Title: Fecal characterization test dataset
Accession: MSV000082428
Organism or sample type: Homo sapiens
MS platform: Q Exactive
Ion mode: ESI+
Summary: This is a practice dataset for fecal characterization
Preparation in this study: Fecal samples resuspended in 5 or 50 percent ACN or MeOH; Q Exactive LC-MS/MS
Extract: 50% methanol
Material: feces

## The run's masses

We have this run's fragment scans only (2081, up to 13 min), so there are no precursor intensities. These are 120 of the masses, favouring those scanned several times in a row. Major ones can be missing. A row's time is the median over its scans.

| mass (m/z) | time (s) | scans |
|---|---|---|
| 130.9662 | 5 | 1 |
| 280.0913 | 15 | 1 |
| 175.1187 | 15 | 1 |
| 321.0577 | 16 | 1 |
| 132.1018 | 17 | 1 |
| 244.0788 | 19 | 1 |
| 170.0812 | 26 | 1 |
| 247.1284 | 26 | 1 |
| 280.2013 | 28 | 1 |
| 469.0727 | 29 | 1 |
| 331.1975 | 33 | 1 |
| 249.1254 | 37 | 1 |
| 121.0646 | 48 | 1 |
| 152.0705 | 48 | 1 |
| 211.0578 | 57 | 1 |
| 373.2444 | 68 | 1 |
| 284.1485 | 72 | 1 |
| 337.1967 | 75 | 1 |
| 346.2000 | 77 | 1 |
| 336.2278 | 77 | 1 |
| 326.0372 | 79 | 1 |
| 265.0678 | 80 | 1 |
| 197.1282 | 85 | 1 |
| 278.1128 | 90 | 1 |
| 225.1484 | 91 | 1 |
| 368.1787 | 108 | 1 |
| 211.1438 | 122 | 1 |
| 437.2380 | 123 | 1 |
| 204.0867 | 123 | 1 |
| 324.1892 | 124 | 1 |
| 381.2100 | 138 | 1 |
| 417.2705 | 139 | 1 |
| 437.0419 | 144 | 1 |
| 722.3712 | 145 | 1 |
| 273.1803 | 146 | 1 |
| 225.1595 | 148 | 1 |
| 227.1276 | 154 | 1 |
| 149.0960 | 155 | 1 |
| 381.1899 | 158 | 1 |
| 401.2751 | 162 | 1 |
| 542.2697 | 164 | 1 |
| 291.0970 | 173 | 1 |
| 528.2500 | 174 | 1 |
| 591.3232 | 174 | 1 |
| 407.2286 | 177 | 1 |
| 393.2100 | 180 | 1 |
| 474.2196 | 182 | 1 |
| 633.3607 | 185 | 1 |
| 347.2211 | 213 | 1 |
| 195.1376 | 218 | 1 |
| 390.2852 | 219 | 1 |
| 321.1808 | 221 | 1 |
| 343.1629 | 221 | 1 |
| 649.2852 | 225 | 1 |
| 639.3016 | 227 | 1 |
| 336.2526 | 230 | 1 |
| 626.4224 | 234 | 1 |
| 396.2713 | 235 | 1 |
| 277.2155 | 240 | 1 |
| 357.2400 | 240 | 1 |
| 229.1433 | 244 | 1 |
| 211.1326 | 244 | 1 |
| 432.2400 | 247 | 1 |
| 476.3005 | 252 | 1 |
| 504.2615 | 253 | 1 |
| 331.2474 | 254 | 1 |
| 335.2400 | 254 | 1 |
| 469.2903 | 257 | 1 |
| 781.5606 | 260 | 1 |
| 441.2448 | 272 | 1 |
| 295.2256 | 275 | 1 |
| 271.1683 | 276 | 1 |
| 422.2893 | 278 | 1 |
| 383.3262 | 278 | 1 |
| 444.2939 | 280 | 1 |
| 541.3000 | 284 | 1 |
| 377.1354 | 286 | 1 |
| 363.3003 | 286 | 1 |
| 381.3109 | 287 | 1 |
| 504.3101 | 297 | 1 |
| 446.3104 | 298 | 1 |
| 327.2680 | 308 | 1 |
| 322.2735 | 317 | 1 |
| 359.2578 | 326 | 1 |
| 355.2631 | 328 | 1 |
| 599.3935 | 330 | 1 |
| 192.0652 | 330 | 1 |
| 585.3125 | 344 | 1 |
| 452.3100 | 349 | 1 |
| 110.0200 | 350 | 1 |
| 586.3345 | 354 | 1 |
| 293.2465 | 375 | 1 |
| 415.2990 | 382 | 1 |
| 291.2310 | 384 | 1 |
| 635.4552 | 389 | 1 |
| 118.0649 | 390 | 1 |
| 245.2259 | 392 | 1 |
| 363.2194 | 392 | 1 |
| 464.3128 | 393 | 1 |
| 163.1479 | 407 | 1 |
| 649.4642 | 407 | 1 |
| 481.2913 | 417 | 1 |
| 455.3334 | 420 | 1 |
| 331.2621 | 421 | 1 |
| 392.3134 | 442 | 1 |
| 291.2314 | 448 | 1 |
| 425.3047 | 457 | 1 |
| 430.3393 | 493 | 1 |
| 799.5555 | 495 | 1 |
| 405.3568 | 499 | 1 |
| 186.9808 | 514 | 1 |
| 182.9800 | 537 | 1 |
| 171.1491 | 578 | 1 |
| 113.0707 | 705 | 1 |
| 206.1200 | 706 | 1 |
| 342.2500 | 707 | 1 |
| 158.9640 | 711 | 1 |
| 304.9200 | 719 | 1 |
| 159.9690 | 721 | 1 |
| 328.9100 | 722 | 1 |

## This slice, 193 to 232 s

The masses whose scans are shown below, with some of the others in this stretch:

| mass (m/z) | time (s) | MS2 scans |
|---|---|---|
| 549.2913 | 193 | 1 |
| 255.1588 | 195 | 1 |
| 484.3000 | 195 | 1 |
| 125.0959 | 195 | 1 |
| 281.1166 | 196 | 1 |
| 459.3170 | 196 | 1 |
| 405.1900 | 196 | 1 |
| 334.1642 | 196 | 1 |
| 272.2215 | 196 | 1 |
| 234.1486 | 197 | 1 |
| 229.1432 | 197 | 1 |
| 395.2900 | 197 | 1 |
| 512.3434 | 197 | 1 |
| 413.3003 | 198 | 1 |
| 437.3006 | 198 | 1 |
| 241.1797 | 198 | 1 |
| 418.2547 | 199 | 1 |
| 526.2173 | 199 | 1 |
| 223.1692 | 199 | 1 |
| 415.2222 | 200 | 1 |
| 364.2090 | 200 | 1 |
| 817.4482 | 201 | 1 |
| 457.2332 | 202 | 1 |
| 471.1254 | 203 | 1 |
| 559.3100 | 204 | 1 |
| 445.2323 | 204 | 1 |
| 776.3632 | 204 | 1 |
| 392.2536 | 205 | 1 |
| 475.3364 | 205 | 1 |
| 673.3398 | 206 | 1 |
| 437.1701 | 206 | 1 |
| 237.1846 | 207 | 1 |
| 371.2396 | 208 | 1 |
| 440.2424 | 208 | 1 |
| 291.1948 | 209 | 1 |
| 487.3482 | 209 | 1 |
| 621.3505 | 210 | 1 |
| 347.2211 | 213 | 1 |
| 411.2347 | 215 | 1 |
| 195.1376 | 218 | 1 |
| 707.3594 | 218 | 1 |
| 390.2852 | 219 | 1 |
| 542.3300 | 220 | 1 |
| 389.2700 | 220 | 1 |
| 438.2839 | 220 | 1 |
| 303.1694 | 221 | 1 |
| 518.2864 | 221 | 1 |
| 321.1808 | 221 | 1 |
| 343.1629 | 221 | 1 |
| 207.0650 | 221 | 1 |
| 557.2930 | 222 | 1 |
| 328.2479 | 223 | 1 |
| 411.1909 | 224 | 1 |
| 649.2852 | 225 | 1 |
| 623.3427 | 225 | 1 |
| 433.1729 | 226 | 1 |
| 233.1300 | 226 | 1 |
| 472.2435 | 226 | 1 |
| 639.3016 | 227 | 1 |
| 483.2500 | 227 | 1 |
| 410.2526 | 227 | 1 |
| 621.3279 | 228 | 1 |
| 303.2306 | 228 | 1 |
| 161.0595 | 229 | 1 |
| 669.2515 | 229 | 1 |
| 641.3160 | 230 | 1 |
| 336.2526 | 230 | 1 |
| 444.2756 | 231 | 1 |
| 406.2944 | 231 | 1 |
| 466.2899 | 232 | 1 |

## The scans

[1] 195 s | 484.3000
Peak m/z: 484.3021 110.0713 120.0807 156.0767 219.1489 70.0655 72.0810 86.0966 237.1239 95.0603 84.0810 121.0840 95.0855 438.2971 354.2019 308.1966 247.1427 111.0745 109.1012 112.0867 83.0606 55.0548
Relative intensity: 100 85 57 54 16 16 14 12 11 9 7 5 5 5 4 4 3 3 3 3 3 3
Ion C24H42N3O7+, likely [M+H]+ of C24H41N3O7; structure open. This scan alone may not settle the call.
Assigned peaks: m/z 70.0655 C4H8N+ | m/z 72.0810 C4H10N+ | m/z 84.0810 C5H10N+ | m/z 86.0966 C5H12N+ | m/z 95.0603 C5H7N2+ | m/z 95.0855 C7H11+ | m/z 110.0713 C5H8N3+ | m/z 120.0807 C8H10N+ | m/z 156.0767 C6H10N3O2+ | m/z 219.1489 C13H19N2O+ | m/z 237.1239 C12H17N2O3+ | m/z 308.1966 C16H26N3O3+ loss of C8H16O4 | m/z 354.2019 C17H28N3O5+ loss of C7H14O2 | m/z 438.2971 C23H40N3O5+ loss of CH2O2 | m/z 484.3021 C24H42N3O7+ precursor

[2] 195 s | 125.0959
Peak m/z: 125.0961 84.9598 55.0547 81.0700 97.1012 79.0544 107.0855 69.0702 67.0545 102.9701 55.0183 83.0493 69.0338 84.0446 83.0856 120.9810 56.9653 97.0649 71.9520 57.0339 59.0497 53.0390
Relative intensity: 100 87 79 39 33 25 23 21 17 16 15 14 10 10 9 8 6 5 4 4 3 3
Ion C8H13O+, likely [M+H]+ of C8H12O; structure open.
Assigned peaks: m/z 55.0183 C3H3O+ loss of C5H10 | m/z 55.0547 C4H7+ loss of C4H6O | m/z 57.0339 C3H5O+ loss of C5H8 | m/z 67.0545 C5H7+ loss of C3H6O | m/z 69.0338 C4H5O+ loss of C4H8 | m/z 69.0702 C5H9+ loss of C3H4O | m/z 79.0544 C6H7+ loss of C2H6O | m/z 81.0700 C6H9+ loss of C2H4O | m/z 83.0493 C5H7O+ loss of C3H6 | m/z 83.0856 C6H11+ loss of C2H2O | m/z 97.0649 C6H9O+ loss of C2H4 | m/z 97.1012 C7H13+ loss of CO | m/z 107.0855 C8H11+ loss of H2O | m/z 125.0961 C8H13O+ precursor

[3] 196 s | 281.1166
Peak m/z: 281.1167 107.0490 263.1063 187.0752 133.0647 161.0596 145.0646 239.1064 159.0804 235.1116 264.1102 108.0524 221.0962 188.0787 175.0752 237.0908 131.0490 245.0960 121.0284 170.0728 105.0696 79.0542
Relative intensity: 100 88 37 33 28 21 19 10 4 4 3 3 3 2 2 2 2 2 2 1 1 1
Composition C18H17O3+; not identified further.
Assigned peaks: m/z 107.0490 C7H7O+ loss of C11H10O2 | m/z 133.0647 C9H9O+ loss of C9H8O2 | m/z 145.0646 C10H9O+ loss of C8H8O2 | m/z 159.0804 C11H11O+ loss of C7H6O2 | m/z 161.0596 C10H9O2+ loss of C8H8O | m/z 187.0752 C12H11O2+ loss of C6H6O | m/z 235.1116 C17H15O+ loss of CH2O2 | m/z 239.1064 C16H15O2+ loss of C2H2O | m/z 263.1063 C18H15O2+ loss of H2O | m/z 281.1167 C18H17O3+ precursor

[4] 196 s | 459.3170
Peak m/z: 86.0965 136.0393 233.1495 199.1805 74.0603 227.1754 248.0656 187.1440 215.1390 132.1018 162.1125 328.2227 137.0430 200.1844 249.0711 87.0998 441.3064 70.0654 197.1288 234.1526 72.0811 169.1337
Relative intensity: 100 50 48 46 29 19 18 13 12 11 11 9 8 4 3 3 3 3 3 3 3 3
Ion C22H43N4O6+, likely [M+H]+ of C22H42N4O6; structure open.
Assigned peaks: m/z 74.0603 C3H8NO+ | m/z 86.0965 C5H12N+ | m/z 132.1018 C6H14NO2+ | m/z 136.0393 C7H6NO2+ | m/z 162.1125 C7H16NO3+ | m/z 187.1440 C9H19N2O2+ | m/z 199.1805 C11H23N2O+ | m/z 215.1390 C10H19N2O3+ | m/z 227.1754 C12H23N2O2+ | m/z 233.1495 C10H21N2O4+ | m/z 328.2227 C16H30N3O4+ loss of C6H13NO2

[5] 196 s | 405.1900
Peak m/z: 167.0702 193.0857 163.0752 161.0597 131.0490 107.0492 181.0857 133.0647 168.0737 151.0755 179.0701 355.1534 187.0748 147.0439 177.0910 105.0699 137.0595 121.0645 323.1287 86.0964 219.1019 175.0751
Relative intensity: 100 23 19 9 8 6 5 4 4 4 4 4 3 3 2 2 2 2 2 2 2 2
Composition C22H29O7+; not identified further.
Assigned peaks: m/z 107.0492 C7H7O+ | m/z 131.0490 C9H7O+ | m/z 133.0647 C9H9O+ | m/z 161.0597 C10H9O2+ | m/z 163.0752 C10H11O2+ | m/z 167.0702 C9H11O3+ | m/z 181.0857 C10H13O3+ | m/z 193.0857 C11H13O3+

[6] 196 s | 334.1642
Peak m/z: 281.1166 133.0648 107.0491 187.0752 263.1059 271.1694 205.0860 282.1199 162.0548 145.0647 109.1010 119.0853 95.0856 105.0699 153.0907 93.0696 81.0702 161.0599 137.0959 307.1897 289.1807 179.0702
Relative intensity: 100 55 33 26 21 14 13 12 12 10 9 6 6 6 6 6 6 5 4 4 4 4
Ion C18H24NO5+, likely [M+NH4]+ of C18H20O5; structure open.
Assigned peaks: m/z 81.0702 C6H9+ | m/z 93.0696 C7H9+ | m/z 95.0856 C7H11+ | m/z 105.0699 C8H9+ | m/z 107.0491 C7H7O+ | m/z 109.1010 C8H13+ | m/z 119.0853 C9H11+ | m/z 133.0648 C9H9O+ | m/z 137.0959 C9H13O+ loss of C9H11NO4 | m/z 145.0647 C10H9O+ loss of C8H15NO4 | m/z 153.0907 C9H13O2+ loss of C9H11NO3 | m/z 161.0599 C10H9O2+ loss of C8H15NO3 | m/z 162.0548 C9H8NO2+ loss of C9H16O3 | m/z 187.0752 C12H11O2+ loss of C6H13NO3 | m/z 205.0860 C12H13O3+ loss of C6H11NO2 | m/z 263.1059 C18H15O2+ | m/z 281.1166 C18H17O3+ loss of 2 H2O + NH3

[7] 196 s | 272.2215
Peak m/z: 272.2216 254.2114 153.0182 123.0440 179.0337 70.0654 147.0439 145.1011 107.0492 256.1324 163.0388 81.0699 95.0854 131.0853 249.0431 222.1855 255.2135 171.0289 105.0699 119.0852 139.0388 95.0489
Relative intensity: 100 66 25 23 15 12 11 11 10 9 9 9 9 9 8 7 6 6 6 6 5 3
Tentative composition C15H30NO3+.
Assigned peaks: m/z 70.0654 C4H8N+ | m/z 81.0699 C6H9+ loss of C9H21NO3 | m/z 95.0489 C6H7O+ | m/z 95.0854 C7H11+ loss of C8H19NO3 | m/z 105.0699 C8H9+ | m/z 107.0492 C7H7O+ | m/z 119.0852 C9H11+ | m/z 123.0440 C7H7O2+ | m/z 131.0853 C10H11+ | m/z 145.1011 C11H13+ | m/z 222.1855 C14H24NO+ | m/z 254.2114 C15H28NO2+ loss of H2O | m/z 272.2216 C15H30NO3+ precursor

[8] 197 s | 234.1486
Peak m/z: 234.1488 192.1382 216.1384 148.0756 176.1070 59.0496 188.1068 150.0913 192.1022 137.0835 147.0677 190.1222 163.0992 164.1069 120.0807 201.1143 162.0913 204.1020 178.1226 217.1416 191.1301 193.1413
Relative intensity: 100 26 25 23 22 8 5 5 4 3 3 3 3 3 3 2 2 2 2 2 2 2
Composition C14H20NO2+; not identified further.
Assigned peaks: m/z 59.0496 C3H7O+ loss of C11H13NO | m/z 120.0807 C8H10N+ loss of C6H10O2 | m/z 137.0835 C8H11NO+• | m/z 147.0677 C9H9NO+• | m/z 148.0756 C9H10NO+ loss of C5H10O | m/z 150.0913 C9H12NO+ loss of C5H8O | m/z 162.0913 C10H12NO+ loss of C4H8O | m/z 163.0992 C10H13NO+• | m/z 164.1069 C10H14NO+ loss of C4H6O | m/z 176.1070 C11H14NO+ loss of C3H6O | m/z 178.1226 C11H16NO+ loss of C3H4O | m/z 188.1068 C12H14NO+ loss of C2H6O | m/z 190.1222 C12H16NO+ loss of C2H4O | m/z 192.1022 C11H14NO2+ loss of C3H6 | m/z 192.1382 C12H18NO+ loss of C2H2O | m/z 204.1020 C12H14NO2+ loss of C2H6 | m/z 216.1384 C14H18NO+ loss of H2O | m/z 234.1488 C14H20NO2+ precursor

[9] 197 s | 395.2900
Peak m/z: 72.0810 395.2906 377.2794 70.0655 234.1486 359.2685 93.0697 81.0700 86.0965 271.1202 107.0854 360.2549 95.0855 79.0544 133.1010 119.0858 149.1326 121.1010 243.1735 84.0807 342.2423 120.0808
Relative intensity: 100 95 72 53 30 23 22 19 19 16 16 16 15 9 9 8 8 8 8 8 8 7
Composition C22H39N2O4+; not identified further.
Assigned peaks: m/z 70.0655 C4H8N+ | m/z 72.0810 C4H10N+ | m/z 79.0544 C6H7+ | m/z 81.0700 C6H9+ | m/z 84.0807 C5H10N+ | m/z 86.0965 C5H12N+ | m/z 93.0697 C7H9+ | m/z 95.0855 C7H11+ | m/z 107.0854 C8H11+ | m/z 119.0858 C9H11+ | m/z 120.0808 C8H10N+ | m/z 121.1010 C9H13+ | m/z 133.1010 C10H13+ | m/z 149.1326 C11H17+ | m/z 234.1486 C14H20NO2+ loss of C8H19NO2 | m/z 342.2423 C22H32NO2+ loss of 2 H2O + NH3 | m/z 359.2685 C22H35N2O2+ loss of 2 H2O | m/z 377.2794 C22H37N2O3+ loss of H2O | m/z 395.2906 C22H39N2O4+ precursor

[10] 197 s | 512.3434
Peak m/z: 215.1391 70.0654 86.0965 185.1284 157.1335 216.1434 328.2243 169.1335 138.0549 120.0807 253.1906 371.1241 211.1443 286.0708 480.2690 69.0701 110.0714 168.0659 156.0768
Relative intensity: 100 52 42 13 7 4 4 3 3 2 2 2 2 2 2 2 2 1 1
Ion C25H46N5O6+, likely [M+H]+ of C25H45N5O6; structure open.
Assigned peaks: m/z 70.0654 C4H8N+ | m/z 86.0965 C5H12N+ | m/z 157.1335 C8H17N2O+ | m/z 185.1284 C9H17N2O2+ | m/z 215.1391 C10H19N2O3+

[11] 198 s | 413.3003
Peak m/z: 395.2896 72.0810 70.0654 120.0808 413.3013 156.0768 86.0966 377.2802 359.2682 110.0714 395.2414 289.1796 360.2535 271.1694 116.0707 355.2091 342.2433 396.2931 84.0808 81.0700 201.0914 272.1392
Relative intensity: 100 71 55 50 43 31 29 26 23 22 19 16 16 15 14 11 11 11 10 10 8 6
Ion C22H41N2O5+, likely [M+H]+ of C22H40N2O5; structure open.
Assigned peaks: m/z 70.0654 C4H8N+ | m/z 72.0810 C4H10N+ | m/z 81.0700 C6H9+ | m/z 84.0808 C5H10N+ | m/z 86.0966 C5H12N+ | m/z 116.0707 C5H10NO2+ | m/z 120.0808 C8H10N+ | m/z 201.0914 C13H13O2+ | m/z 342.2433 C22H32NO2+ | m/z 359.2682 C22H35N2O2+ loss of 3 H2O | m/z 360.2535 C22H34NO3+ loss of 2 H2O + NH3 | m/z 377.2802 C22H37N2O3+ loss of 2 H2O | m/z 395.2896 C22H39N2O4+ loss of H2O | m/z 413.3013 C22H41N2O5+ precursor
Structure candidates for C22H40N2O5 [M+H]+, most likely first: CCCCCC(O)C=CC1OC(O)CC(O)C1CC=CCC(=O)NCCCCN (in silico) 0.09 | CCCCCC(O)C=CC1C(O)CC(O)C1CC(=O)CCC(=O)NCCCCN (in silico) 0.05 | other 0.86

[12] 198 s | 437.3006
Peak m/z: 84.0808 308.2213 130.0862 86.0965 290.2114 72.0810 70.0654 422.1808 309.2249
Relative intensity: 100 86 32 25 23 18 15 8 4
Formula only (level 4): C24H40N2O5, [M+H]+.
Assigned peaks: m/z 70.0654 C4H8N+ | m/z 72.0810 C4H10N+ | m/z 84.0808 C5H10N+ | m/z 86.0965 C5H12N+ | m/z 130.0862 C6H12NO2+ | m/z 290.2114 C18H28NO2+ loss of C6H13NO3 | m/z 308.2213 C18H30NO3+ loss of C6H11NO2

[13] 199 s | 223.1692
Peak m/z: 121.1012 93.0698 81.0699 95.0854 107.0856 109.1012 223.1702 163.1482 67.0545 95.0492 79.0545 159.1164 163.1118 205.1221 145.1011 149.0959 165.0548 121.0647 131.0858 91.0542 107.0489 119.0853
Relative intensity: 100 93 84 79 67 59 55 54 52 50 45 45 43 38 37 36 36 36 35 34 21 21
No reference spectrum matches. Formula: undetermined. Mass differences fit C2H4O2 to 163.1482. Low-mass fragments fit 163.1482 C12H19+, 163.1118 C11H15O+, 149.0959 C10H13O+, 121.1012 C9H13+, 121.0647 C8H9O+, 119.0853 C9H11+, 109.1012 C8H13+, 107.0856 C8H11+, 107.0489 C7H7O+, 95.0854 C7H11+, 95.0492 C6H7O+, 93.0698 C7H9+, 91.0542 C7H7+, 81.0699 C6H9+, 79.0545 C6H7+, 67.0545 C5H7+.

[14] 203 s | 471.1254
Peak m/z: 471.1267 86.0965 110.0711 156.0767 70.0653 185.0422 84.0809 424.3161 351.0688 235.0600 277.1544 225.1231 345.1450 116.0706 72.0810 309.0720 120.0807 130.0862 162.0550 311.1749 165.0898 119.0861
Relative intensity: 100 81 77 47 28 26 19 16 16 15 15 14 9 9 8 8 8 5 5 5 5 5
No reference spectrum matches. Candidate ion formulas, none certain: C20H19N6O8+ 0.10. Mass differences fit C6H10O5 to 309.0720. Low-mass fragments fit 156.0767 C6H10N3O2+, 130.0862 C6H12NO2+, 120.0807 C8H10N+, 119.0861 C9H11+, 116.0706 C5H10NO2+, 110.0711 C5H8N3+, 86.0965 C5H12N+, 84.0809 C5H10N+, 72.0810 C4H10N+, 70.0653 C4H8N+.

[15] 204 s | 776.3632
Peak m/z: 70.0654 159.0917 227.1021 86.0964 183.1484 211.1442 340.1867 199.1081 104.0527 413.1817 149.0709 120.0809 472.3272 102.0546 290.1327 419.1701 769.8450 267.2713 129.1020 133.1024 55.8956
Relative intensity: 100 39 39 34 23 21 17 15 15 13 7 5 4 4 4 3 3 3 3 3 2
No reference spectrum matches. Formula: undetermined. Low-mass fragments fit 159.0917 C10H11N2+, 120.0809 C8H10N+, 86.0964 C5H12N+, 70.0654 C4H8N+.

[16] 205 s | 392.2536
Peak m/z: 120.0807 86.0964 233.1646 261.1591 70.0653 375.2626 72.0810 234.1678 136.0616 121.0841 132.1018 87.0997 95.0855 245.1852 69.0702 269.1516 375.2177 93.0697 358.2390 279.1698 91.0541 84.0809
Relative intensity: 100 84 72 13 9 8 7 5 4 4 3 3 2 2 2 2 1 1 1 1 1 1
[M+H]+ of C21H33N3O4; a weak lead is Phe-Leu-Ile, CCC(C)C(NC(=O)C(CC(C)C)NC(=O)C(N)Cc1ccccc1)C(=O)O or something close to it.
Assigned peaks: m/z 70.0653 C4H8N+ | m/z 72.0810 C4H10N+ | m/z 86.0964 C5H12N+ | m/z 120.0807 C8H10N+ | m/z 233.1646 C14H21N2O+ loss of C7H13NO3 | m/z 261.1591 C15H21N2O2+ loss of C6H13NO2

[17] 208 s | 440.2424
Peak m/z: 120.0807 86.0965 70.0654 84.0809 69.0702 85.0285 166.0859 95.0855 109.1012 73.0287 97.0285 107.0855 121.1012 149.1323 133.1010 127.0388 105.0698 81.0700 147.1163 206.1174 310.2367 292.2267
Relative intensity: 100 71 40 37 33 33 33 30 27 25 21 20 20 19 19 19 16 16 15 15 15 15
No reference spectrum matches. Candidate ion formulas, none certain: C26H34NO5+ 0.86. If C26H34NO5+: assigned ions: 292.2267 C18H30NO2+, 206.1174 C12H16NO2+, 166.0859 C9H12NO2+, 149.1323 C11H17+, 147.1163 C11H15+, 133.1010 C10H13+, 127.0388 C6H7O3+, 121.1012 C9H13+, 120.0807 C8H10N+, 109.1012 C8H13+, 107.0855 C8H11+, 105.0698 C8H9+, 97.0285 C5H5O2+, 95.0855 C7H11+, 86.0965 C5H12N+, 85.0285 C4H5O2+, 84.0809 C5H10N+, 81.0700 C6H9+, 73.0287 C3H5O2+, 70.0654 C4H8N+, 69.0702 C5H9+.

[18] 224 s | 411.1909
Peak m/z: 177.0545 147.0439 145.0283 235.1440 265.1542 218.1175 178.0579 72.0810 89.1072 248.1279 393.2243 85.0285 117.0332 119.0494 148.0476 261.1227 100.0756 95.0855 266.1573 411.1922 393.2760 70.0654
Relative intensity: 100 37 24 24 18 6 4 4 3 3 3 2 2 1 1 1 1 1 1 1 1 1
Likely COc1cc(C=CC(=O)NCCCCNC(=O)C=Cc2ccc(O)cc2)ccc1O (C23H26N2O5, [M+H]+). Likely class: Cinnamic acids and derivatives.
Assigned peaks: m/z 72.0810 C4H10N+ | m/z 145.0283 C9H5O2+ | m/z 147.0439 C9H7O2+ coumaroyl acylium | m/z 177.0545 C10H9O3+ feruloyl acylium | m/z 218.1175 C13H16NO2+ (piece *CCCCNC(=O)C=Cc1ccc(O)cc1) | m/z 235.1440 C13H19N2O2+ (piece *NCCCCNC(=O)C=Cc1ccc(O)cc1) | m/z 265.1542 C14H21N2O3+ loss of C9H6O2 | m/z 411.1922 C23H27N2O5+ precursor
Structure candidates for C23H26N2O5 [M+H]+, most likely first: COc1cc(C=CC(=O)NCCCCNC(=O)C=Cc2ccc(O)cc2)ccc1O 0.73 | Coumaroyl feruloylputrescine, COc1cc(C=CC(=O)N(CCCCN)C(=O)C=Cc2ccc(O)cc2)ccc1O 0.04 | other 0.23

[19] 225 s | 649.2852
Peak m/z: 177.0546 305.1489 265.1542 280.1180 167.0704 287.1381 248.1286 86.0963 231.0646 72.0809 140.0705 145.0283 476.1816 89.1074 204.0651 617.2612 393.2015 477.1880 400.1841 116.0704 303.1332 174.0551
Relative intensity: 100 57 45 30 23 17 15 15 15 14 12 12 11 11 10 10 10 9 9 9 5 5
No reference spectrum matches. Formula: undetermined. Low-mass fragments fit 140.0705 C7H10NO2+, 116.0704 C5H10NO2+, 89.1074 C4H13N2+, 86.0963 C5H12N+, 72.0809 C4H10N+.

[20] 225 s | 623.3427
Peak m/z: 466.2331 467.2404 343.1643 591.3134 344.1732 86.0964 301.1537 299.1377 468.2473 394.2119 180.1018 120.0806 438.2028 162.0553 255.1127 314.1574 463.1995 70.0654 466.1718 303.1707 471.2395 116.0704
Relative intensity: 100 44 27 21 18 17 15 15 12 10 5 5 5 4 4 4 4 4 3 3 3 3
Tentative composition C34H47N4O7+.
Assigned peaks: m/z 86.0964 C5H12N+ | m/z 120.0806 C8H10N+ | m/z 180.1018 C10H14NO2+ | m/z 299.1377 C17H19N2O3+ | m/z 301.1537 C17H21N2O3+ | m/z 343.1643 C19H23N2O4+ | m/z 344.1732 C19H24N2O4+• | m/z 394.2119 C23H28N3O3+ | m/z 438.2028 C24H28N3O5+ loss of C10H19NO2 | m/z 466.2331 C26H32N3O5+ loss of C8H15NO2 | m/z 467.2404 C26H33N3O5+• | m/z 468.2473 C26H34N3O5+ loss of C8H13NO2

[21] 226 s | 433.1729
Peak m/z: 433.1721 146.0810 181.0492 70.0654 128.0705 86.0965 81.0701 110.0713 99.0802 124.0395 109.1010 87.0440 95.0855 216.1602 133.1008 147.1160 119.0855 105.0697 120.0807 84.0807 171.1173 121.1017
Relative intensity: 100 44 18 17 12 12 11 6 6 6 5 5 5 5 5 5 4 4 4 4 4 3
Appears at about the same time as scan 18, and the two masses fit one molecule, C23H26N2O5, as [M+H]+ there and [M+Na]+ here. Tentatively COc1cc(C=CC(=O)NCCCCNC(=O)C=Cc2ccc(O)cc2)ccc1O (C23H26N2O5, [M+Na]+). This ion alone may not settle the call.
Assigned peaks: m/z 70.0654 C4H8N+ | m/z 81.0701 C6H9+ | m/z 84.0807 C5H10N+ | m/z 86.0965 C5H12N+ | m/z 87.0440 C4H7O2+ | m/z 95.0855 C7H11+ | m/z 99.0802 C6H11O+ | m/z 105.0697 C8H9+ | m/z 109.1010 C8H13+ | m/z 119.0855 C9H11+ | m/z 120.0807 C8H10N+ | m/z 121.1017 C9H13+ | m/z 124.0395 C6H6NO2+ | m/z 128.0705 C6H10NO2+ | m/z 133.1008 C10H13+ | m/z 146.0810 C6H12NO3+ | m/z 147.1160 C11H15+ | m/z 171.1173 C13H15+ | m/z 181.0492 C9H9O4+ | m/z 433.1721 C23H26N2NaO5+ precursor

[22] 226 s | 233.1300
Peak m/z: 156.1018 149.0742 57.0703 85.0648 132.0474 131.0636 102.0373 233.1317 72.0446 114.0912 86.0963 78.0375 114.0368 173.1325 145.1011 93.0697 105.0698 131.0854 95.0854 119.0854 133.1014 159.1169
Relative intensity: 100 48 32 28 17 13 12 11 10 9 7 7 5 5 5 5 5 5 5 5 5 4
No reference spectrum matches. Formula: undetermined. Low-mass fragments fit 156.1018 C8H14NO2+, 145.1011 C11H13+, 114.0912 C6H12NO+, 93.0697 C7H9+, 86.0963 C5H12N+, 85.0648 C5H9O+, 72.0446 C3H6NO+, 57.0703 C4H9+.

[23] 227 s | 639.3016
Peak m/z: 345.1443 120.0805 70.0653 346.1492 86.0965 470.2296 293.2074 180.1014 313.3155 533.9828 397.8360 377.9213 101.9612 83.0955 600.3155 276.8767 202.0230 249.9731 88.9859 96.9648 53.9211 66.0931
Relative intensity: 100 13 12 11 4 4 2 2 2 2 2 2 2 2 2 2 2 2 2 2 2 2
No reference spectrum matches. Formula: undetermined. Low-mass fragments fit 120.0805 C8H10N+, 70.0653 C4H8N+.

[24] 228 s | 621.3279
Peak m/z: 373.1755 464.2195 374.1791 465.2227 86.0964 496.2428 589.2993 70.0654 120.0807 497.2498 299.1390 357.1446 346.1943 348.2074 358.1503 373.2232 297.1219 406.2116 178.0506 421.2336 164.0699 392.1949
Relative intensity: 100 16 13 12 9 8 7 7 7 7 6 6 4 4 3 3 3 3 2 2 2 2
Tentative composition C34H45N4O7+.
Assigned peaks: m/z 70.0654 C4H8N+ | m/z 86.0964 C5H12N+ | m/z 120.0807 C8H10N+ | m/z 299.1390 C17H19N2O3+ | m/z 357.1446 C19H21N2O5+ | m/z 373.1755 C20H25N2O5+ | m/z 496.2428 C27H34N3O6+ loss of C7H11NO | m/z 589.2993 C33H41N4O6+ loss of CH4O

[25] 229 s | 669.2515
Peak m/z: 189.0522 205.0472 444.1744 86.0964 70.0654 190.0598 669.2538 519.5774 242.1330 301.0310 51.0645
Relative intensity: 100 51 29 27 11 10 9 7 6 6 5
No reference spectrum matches. Formula: undetermined. Low-mass fragments fit 86.0964 C5H12N+, 70.0654 C4H8N+.

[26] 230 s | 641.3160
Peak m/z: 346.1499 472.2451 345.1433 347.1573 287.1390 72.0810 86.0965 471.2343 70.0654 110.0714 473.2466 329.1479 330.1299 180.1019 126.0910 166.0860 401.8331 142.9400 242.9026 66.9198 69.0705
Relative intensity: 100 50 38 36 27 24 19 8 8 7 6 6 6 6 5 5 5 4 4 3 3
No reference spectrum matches. Formula: undetermined. Low-mass fragments fit 110.0714 C5H8N3+, 86.0965 C5H12N+, 72.0810 C4H10N+, 70.0654 C4H8N+.

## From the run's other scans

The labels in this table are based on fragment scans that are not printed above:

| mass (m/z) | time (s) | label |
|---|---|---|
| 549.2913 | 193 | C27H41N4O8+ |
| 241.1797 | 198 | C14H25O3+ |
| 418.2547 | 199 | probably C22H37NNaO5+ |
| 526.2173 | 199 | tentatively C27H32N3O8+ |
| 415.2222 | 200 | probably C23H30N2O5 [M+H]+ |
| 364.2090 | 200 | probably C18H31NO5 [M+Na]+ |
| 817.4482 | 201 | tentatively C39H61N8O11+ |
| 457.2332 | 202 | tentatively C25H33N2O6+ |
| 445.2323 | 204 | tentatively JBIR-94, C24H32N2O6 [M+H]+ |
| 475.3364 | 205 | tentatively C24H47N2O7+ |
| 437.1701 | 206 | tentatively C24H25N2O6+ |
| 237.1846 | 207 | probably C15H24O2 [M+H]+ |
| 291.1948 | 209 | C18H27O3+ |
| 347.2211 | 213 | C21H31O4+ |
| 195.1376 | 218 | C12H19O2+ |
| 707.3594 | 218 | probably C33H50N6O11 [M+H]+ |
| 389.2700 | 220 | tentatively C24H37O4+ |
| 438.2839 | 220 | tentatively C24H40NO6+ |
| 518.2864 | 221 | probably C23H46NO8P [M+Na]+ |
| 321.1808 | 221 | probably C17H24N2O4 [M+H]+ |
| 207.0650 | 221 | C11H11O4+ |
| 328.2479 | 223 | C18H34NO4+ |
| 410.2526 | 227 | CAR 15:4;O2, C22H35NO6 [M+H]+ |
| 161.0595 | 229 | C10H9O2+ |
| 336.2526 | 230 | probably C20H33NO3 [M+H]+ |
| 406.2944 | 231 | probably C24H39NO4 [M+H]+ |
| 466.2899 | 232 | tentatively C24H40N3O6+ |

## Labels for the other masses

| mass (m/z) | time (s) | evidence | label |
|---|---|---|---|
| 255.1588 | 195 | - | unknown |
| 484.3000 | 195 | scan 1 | probably C24H41N3O7 [M+H]+ |
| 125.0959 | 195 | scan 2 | probably C8H12O [M+H]+ |
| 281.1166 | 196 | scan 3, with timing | probably [M+H-2H2O]+ of the molecule that gives 334.1642 (C18H20O5) |
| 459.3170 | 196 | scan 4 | probably C22H42N4O6 [M+H]+ |
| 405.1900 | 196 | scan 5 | C22H29O7+ |
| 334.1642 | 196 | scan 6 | probably C18H20O5 [M+NH4]+ |
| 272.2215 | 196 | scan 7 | tentatively C15H30NO3+ |
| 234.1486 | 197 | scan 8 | C14H20NO2+ |
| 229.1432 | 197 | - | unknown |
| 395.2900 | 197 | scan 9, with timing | probably [M+H-H2O]+ of the molecule that gives 413.3003 (C22H40N2O5) |
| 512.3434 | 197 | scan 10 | probably C25H45N5O6 [M+H]+ |
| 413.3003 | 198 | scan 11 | probably C22H40N2O5 [M+H]+ |
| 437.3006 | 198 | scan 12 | probably C24H40N2O5 [M+H]+ |
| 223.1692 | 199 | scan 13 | unknown |
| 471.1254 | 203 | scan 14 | unknown |
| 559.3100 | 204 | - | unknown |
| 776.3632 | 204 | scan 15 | unknown |
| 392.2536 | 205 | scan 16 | tentatively Phe-Leu-Ile or an isomer, C21H33N3O4 [M+H]+ |
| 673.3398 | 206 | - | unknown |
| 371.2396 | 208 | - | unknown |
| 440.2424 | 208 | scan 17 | unknown |
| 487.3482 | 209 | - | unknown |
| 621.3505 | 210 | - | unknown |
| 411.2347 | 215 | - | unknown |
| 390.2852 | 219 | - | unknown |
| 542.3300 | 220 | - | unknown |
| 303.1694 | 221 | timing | probably [M+H-H2O]+ of the molecule that gives 321.1808 (C17H24N2O4) |
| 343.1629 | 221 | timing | probably [M+Na]+ of the molecule that gives 321.1808 (C17H24N2O4) |
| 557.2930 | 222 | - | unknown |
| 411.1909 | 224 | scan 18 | likely COc1cc(C=CC(=O)NCCCCNC(=O)C=Cc2ccc(O)cc2)ccc1O, C23H26N2O5 [M+H]+ |
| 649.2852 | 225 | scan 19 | unknown |
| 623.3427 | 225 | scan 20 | tentatively C34H47N4O7+ |
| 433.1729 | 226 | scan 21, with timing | probably [M+Na]+ of the molecule that gives 411.1909 (C23H26N2O5) |
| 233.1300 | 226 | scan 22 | unknown |
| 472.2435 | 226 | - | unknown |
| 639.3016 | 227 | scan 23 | unknown |
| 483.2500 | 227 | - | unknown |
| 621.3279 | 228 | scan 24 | tentatively C34H45N4O7+ |
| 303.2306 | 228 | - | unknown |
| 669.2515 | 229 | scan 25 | unknown |
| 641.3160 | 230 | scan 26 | unknown |
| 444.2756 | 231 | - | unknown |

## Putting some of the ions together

- At 196 s, 2 masses probably come from one molecule, C18H20O5: 334.1642 [M+NH4]+ and 281.1166 [M+H-2H2O]+.
- At 198 s, 2 masses probably come from one molecule, C22H40N2O5: 413.3003 [M+H]+ and 395.2900 [M+H-H2O]+.
- At 221 s, 3 masses probably come from one molecule, C17H24N2O4: 321.1808 [M+H]+, 343.1629 [M+Na]+ and 303.1694 [M+H-H2O]+.
- At 224 s, 2 masses probably come from one molecule, likely COc1cc(C=CC(=O)NCCCCNC(=O)C=Cc2ccc(O)cc2)ccc1O (C23H26N2O5): 411.1909 [M+H]+ and 433.1729 [M+Na]+.